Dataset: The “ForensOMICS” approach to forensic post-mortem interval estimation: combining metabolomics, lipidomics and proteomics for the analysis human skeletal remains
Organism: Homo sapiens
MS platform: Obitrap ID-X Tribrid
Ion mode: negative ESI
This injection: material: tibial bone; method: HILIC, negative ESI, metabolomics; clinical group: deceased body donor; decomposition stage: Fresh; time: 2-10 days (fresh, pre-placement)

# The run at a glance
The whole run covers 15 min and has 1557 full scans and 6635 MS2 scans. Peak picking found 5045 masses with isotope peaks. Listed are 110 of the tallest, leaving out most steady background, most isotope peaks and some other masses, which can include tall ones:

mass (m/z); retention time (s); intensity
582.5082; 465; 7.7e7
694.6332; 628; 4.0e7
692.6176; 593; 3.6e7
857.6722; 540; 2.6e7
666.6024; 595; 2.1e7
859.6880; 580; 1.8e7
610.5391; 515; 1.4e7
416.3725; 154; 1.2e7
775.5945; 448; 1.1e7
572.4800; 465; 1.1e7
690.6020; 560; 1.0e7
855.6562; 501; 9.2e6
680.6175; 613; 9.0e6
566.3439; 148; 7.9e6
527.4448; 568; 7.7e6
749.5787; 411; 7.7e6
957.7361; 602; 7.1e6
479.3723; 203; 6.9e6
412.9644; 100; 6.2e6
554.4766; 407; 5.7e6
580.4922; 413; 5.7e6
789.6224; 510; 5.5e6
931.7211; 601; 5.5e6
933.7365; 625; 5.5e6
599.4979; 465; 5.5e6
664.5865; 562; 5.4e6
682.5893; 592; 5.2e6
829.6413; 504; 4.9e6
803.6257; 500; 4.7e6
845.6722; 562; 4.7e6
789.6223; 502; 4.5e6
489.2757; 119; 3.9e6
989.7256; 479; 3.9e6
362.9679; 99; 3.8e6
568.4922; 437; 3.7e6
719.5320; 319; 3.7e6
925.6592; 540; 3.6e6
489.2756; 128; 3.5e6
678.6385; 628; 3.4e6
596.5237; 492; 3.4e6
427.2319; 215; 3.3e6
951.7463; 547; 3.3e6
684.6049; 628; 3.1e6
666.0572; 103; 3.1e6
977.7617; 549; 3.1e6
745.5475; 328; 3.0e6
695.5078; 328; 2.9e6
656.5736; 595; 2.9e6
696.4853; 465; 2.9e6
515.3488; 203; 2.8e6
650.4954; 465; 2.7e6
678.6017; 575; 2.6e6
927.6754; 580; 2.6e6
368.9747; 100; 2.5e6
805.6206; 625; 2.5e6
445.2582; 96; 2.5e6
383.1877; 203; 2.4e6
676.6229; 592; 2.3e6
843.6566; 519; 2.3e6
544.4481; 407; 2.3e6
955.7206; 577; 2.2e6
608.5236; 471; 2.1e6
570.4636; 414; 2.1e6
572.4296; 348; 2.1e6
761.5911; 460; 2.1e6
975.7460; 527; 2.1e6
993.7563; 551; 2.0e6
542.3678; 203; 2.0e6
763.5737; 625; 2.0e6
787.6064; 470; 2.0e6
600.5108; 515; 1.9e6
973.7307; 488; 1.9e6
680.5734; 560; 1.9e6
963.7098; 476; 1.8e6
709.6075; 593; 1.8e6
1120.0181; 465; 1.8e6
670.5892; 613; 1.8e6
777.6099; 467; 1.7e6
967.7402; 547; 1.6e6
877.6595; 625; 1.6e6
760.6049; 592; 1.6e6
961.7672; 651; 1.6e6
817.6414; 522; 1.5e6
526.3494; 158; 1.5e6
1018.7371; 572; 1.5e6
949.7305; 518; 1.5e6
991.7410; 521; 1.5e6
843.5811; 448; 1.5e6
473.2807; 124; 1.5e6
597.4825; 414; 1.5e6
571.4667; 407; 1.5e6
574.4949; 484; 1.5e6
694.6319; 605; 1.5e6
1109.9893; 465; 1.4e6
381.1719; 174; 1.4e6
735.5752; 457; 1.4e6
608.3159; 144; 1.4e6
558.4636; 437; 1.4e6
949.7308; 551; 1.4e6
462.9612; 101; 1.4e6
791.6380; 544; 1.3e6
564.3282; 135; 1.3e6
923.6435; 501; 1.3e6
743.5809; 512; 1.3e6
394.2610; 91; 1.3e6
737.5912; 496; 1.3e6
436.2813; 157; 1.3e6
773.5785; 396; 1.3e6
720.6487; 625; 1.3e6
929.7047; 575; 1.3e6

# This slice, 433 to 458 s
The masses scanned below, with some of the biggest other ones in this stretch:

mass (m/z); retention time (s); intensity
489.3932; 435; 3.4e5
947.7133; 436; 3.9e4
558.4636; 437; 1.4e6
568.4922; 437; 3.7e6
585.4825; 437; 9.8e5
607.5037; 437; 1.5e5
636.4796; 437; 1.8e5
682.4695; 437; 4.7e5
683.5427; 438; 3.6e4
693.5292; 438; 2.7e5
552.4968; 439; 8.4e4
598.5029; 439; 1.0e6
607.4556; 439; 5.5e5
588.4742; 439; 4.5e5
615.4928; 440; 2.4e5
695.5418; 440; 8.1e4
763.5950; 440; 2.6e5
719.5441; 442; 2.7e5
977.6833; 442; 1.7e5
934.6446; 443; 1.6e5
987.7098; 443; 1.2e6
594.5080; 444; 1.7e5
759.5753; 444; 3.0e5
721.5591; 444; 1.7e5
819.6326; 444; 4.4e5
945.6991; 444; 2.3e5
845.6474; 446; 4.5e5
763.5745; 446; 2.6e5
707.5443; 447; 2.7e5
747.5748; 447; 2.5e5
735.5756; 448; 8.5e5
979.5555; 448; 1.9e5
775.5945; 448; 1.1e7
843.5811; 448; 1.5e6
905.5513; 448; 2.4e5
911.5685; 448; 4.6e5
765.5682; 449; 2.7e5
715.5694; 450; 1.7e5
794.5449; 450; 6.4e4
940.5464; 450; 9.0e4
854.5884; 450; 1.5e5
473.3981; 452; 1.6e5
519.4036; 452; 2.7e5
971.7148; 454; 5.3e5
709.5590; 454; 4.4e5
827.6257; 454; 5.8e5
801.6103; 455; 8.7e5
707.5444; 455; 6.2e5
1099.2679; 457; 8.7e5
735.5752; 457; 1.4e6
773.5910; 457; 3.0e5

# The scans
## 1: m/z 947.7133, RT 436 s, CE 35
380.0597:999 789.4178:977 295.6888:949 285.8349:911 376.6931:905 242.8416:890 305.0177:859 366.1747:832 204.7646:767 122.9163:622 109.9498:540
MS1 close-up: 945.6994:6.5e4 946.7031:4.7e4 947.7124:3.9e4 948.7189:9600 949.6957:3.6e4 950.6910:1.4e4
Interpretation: Best ion formula, uncertain: C63H95O6-. Much of the strong signal is not assigned to this ion.

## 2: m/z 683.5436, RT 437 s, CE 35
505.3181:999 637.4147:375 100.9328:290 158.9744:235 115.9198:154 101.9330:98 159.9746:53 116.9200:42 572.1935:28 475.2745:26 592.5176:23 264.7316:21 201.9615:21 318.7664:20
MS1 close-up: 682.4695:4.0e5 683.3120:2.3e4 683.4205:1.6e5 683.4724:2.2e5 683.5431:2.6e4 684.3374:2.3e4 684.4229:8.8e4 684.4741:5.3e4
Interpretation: Best ion formula, uncertain: C40H75O8-. Much of the strong signal is not assigned to this ion. The spectrum may be mixed.

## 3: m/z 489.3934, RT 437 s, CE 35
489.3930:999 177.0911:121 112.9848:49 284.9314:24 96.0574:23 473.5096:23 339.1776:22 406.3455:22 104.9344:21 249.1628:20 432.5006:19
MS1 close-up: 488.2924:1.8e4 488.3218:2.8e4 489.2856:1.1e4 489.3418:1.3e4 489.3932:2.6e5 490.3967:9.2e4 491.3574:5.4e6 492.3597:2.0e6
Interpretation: Best ion formula, uncertain: C31H53O4-.
Assigned peaks: 489.3930 C31H53O4- precursor | 249.1628 C19H21- | 177.0911 C11H13O2-

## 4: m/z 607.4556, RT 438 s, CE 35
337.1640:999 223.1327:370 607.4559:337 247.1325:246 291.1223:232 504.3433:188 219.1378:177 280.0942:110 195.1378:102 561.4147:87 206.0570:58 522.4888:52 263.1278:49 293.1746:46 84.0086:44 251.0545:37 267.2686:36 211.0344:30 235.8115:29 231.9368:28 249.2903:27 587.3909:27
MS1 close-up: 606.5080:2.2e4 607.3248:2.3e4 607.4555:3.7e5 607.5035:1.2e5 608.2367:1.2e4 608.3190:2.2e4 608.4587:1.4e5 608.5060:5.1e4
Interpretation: Ion C36H63O7-, likely [M-H]- of C36H64O7; structure open.
Assigned peaks: 607.4559 C36H63O7- precursor | 561.4147 C34H57O6- (loss of C2H6O) | 337.1640 C18H25O6- | 293.1746 C17H25O4- | 291.1223 C16H19O5- | 263.1278 C15H19O4- | 247.1325 C15H19O3- | 223.1327 C13H19O3- | 219.1378 C14H19O2- | 195.1378 C12H19O2-

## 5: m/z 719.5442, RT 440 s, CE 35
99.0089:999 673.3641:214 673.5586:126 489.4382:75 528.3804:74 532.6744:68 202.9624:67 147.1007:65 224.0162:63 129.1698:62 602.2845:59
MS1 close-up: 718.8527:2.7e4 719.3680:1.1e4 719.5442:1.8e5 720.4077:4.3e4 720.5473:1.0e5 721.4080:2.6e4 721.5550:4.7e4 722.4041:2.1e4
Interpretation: Best ion formula, uncertain: C43H75O8-.
Assigned peaks: 147.1007 C7H15O3- | 99.0089 C4H3O3-

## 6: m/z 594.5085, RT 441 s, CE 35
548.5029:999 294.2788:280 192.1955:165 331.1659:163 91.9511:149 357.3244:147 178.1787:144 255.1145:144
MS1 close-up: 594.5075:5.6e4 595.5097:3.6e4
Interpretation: Best ion formula, uncertain: C36H68NO5-.
Assigned peaks: 548.5029 C35H66NO3- (loss of CH2O2) | 294.2788 C19H36NO-

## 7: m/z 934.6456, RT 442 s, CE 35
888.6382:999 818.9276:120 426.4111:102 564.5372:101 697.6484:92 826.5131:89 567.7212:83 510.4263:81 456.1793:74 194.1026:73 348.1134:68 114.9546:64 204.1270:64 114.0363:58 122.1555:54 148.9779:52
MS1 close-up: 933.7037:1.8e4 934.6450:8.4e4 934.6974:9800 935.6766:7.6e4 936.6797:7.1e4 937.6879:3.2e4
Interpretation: Best ion formula, uncertain: C53H93NO10P-. This scan alone may not settle the call.
Assigned peaks: 888.6382 C52H91NO8P- (loss of CH2O2) | 697.6484 C47H85O3- | 564.5372 C36H70NO3- | 426.4111 C30H52N- | 194.1026 C7H16NO5-

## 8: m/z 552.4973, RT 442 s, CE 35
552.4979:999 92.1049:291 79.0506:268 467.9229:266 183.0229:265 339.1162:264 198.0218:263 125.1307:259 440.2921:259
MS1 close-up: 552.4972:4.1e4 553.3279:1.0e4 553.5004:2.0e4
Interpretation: Best ion formula, uncertain: C34H66NO4-. Another ion of the same compound would help confirm this. Much of the strong signal is not assigned to this ion.

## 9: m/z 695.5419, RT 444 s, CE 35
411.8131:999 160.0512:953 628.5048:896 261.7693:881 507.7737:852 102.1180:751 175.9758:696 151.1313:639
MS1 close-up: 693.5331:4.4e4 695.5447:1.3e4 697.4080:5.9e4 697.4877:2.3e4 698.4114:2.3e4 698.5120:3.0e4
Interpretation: Likely inorganic or metal-containing ion.

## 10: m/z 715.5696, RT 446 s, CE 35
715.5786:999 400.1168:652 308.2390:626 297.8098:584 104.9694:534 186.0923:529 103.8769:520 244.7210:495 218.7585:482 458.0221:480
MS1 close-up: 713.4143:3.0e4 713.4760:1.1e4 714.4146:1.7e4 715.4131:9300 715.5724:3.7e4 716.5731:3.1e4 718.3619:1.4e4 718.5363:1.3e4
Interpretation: Ion formula C40H80N2O6P-; adduct and structure open. Another ion of the same compound would help confirm this. Much of the strong signal is not assigned to this ion.

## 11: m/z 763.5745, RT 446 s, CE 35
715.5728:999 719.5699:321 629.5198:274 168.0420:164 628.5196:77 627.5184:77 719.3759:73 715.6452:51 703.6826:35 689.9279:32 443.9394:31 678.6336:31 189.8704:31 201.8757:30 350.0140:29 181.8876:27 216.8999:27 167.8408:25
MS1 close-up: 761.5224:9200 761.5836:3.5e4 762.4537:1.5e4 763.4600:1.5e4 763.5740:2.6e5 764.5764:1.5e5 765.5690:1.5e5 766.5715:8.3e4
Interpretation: Best ion formula, uncertain: C45H79O9-. Another ion of the same compound would help confirm this.

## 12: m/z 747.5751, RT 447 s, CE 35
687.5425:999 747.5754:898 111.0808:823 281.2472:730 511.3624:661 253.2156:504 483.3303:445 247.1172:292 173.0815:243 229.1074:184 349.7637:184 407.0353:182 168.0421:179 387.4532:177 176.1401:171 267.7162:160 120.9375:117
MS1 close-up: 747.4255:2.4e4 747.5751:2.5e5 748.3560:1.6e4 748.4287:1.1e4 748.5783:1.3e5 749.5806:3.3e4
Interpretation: Best ion formula, uncertain: C45H79O8-.
Assigned peaks: 747.5754 C45H79O8- precursor | 511.3624 C29H51O7- | 483.3303 C27H47O7- | 281.2472 C18H33O2- | 253.2156 C16H29O2- | 247.1172 C11H19O6- | 229.1074 C11H17O5- | 173.0815 C8H13O4- | 111.0808 C7H11O-

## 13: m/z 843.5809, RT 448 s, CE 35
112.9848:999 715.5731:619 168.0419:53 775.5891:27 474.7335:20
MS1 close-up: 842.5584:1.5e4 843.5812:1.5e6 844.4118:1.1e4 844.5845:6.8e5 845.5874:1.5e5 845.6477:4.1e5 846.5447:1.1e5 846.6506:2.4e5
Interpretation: Best ion formula, uncertain: C43H85N2NaO10P-. Another ion of the same compound would help confirm this.
Assigned peaks: 112.9848 C2H2NaO4-

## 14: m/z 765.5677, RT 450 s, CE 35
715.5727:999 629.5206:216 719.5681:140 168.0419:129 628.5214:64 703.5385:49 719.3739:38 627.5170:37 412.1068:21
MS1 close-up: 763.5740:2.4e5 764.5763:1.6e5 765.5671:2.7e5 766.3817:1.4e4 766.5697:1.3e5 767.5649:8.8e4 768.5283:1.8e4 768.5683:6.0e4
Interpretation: Tentatively the lipid SM 36:1;O2 (C41H83N2O6P, [M+Cl]-).

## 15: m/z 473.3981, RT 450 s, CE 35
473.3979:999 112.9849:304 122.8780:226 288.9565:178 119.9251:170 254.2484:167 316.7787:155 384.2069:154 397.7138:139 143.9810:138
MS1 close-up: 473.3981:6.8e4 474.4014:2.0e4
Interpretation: Best ion formula, uncertain: C31H53O3-. Another ion of the same compound would help confirm this. Much of the strong signal is not assigned to this ion.

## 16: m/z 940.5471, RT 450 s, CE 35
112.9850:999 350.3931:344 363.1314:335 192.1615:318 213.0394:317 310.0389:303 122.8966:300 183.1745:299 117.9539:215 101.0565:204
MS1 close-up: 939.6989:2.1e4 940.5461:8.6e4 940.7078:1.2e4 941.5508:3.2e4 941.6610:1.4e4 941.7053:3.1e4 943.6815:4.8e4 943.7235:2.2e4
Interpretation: Best ion formula, uncertain: C52H78NO14-. This scan alone may not settle the call.
Assigned peaks: 310.0389 C9H12NO11- | 213.0394 C9H9O6- | 192.1615 C9H22NO3- | 183.1745 C12H23O-

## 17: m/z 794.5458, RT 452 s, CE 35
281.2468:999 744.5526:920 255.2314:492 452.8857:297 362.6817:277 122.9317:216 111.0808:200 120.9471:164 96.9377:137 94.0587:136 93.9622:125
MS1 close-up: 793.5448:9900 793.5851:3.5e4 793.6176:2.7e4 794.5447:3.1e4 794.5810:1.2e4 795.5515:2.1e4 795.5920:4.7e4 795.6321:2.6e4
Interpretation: Tentatively the lipid PC 34:1 (C42H82NO8P, [M+Cl]-).

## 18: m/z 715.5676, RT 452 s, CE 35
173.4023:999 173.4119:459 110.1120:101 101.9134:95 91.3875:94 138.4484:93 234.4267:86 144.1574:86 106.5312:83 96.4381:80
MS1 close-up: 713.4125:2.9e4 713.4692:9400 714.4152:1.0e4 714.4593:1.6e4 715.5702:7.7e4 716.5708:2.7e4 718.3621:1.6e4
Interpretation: Best ion formula, uncertain: C40H80N2O6P-. Another ion of the same compound would help confirm this. Much of the strong signal is not assigned to this ion.

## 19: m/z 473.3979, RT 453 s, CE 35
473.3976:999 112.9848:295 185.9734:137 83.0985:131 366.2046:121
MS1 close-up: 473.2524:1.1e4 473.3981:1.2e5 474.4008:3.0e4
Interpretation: Best ion formula, uncertain: C31H53O3-. Another ion of the same compound would help confirm this.

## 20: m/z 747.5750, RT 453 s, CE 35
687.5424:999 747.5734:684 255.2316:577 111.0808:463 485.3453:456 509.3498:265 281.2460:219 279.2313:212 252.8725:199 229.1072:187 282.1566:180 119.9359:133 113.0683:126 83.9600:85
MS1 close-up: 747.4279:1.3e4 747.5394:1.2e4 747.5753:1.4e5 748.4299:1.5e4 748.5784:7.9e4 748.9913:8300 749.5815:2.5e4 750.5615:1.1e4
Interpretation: Best ion formula, uncertain: C45H79O8-. Class: Glycerolipids. This scan alone may not settle the call.
Assigned peaks: 747.5734 C45H79O8- precursor | 509.3498 C29H49O7- | 485.3453 C27H49O7- | 281.2460 C18H33O2- | 279.2313 C18H31O2- | 255.2316 C16H31O2- | 229.1072 C11H17O5- | 111.0808 C7H11O-

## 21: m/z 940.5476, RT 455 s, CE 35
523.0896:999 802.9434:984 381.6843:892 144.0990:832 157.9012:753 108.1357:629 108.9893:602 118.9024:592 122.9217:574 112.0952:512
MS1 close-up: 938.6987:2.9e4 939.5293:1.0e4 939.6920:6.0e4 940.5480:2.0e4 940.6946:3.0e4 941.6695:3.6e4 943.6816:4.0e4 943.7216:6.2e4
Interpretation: Best ion formula, uncertain: C52H78NO14-. This scan alone may not settle the call. Much of the strong signal is not assigned to this ion. The spectrum may be mixed.

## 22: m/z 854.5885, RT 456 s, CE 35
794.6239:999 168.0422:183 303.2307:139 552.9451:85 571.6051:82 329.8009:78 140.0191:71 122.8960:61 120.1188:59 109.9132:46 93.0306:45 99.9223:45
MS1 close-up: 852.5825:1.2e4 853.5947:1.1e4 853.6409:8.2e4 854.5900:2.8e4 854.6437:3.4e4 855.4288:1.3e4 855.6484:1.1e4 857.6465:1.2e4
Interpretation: Best ion formula, uncertain: C47H85NO10P-. Much of the strong signal is not assigned to this ion. The spectrum may be mixed.

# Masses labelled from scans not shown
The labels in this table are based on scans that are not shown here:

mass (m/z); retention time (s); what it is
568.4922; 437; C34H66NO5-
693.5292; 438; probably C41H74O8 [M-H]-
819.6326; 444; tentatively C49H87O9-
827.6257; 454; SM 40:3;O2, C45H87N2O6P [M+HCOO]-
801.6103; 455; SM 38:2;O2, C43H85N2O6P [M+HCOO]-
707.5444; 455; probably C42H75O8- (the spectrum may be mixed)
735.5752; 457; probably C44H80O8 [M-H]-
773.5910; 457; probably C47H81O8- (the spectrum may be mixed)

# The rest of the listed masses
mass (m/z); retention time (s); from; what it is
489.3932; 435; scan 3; tentatively C31H53O4-
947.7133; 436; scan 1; tentatively C63H95O6- (the spectrum may be mixed)
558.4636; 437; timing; probably [M+Cl]- of the molecule that gives 568.4922 (C33H65NO3)
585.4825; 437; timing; probably [M+NO3]- of the molecule that gives 568.4922 (C33H65NO3)
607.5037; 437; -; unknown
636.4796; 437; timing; probably [M+HCOO+HCOONa]- of the molecule that gives 568.4922 (C33H65NO3)
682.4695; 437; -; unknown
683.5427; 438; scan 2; tentatively C40H75O8- (the spectrum may be mixed)
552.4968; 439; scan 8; tentatively C34H66NO4- (the spectrum may be mixed), which with 598.5029, 588.4742 and 615.4928 fits [M-H]- of C34H67NO4
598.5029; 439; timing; probably [M+HCOO]- of the molecule that gives 552.4968 (tentatively C34H67NO4)
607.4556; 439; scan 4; probably C36H64O7 [M-H]-
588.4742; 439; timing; probably [M+Cl]- of the molecule that gives 552.4968 (tentatively C34H67NO4)
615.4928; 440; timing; probably [M+NO3]- of the molecule that gives 552.4968 (tentatively C34H67NO4)
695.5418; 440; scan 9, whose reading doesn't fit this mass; unknown
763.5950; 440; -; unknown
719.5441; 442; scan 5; tentatively C43H75O8-
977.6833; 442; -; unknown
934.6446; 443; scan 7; tentatively C53H93NO10P-
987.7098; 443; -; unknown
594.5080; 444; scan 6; tentatively C36H68NO5-
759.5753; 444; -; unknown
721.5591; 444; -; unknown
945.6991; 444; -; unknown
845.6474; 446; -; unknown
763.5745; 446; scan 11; tentatively C45H79O9-
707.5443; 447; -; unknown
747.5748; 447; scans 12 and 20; tentatively C45H79O8-
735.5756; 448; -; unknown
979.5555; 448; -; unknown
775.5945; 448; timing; probably [M+HCOO]- of the molecule that gives 765.5682 (tentatively SM 36:1;O2)
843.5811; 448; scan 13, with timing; tentatively C43H85N2NaO10P-, though it may just be [M+CF3COO]- of the molecule that gives 765.5682 (tentatively SM 36:1;O2)
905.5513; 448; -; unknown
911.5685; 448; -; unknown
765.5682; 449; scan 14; tentatively SM 36:1;O2, C41H83N2O6P [M+Cl]-
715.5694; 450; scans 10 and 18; probably C40H80N2O6P- (the spectrum may be mixed)
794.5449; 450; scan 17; tentatively PC 34:1, C42H82NO8P [M+Cl]-
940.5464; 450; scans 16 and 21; tentatively C52H78NO14-
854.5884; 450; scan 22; tentatively C47H85NO10P- (the spectrum may be mixed)
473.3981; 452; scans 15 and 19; tentatively C31H53O3- (the spectrum may be mixed)
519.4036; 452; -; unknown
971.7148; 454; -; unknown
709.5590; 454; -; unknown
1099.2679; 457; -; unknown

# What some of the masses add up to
- At 437 s, 4 masses probably come from one molecule, C33H65NO3: 568.4922 [M+HCOO]-, 558.4636 [M+Cl]-, 585.4825 [M+NO3]- and 636.4796 [M+HCOO+HCOONa]-.
- At 439 s, 4 masses probably come from one molecule, C34H67NO4: 552.4968 [M-H]-, 598.5029 [M+HCOO]-, 588.4742 [M+Cl]- and 615.4928 [M+NO3]-.
- At 449 s, 2 masses probably come from one molecule, tentatively SM 36:1;O2 (C41H83N2O6P): 765.5682 [M+Cl]- and 775.5945 [M+HCOO]-.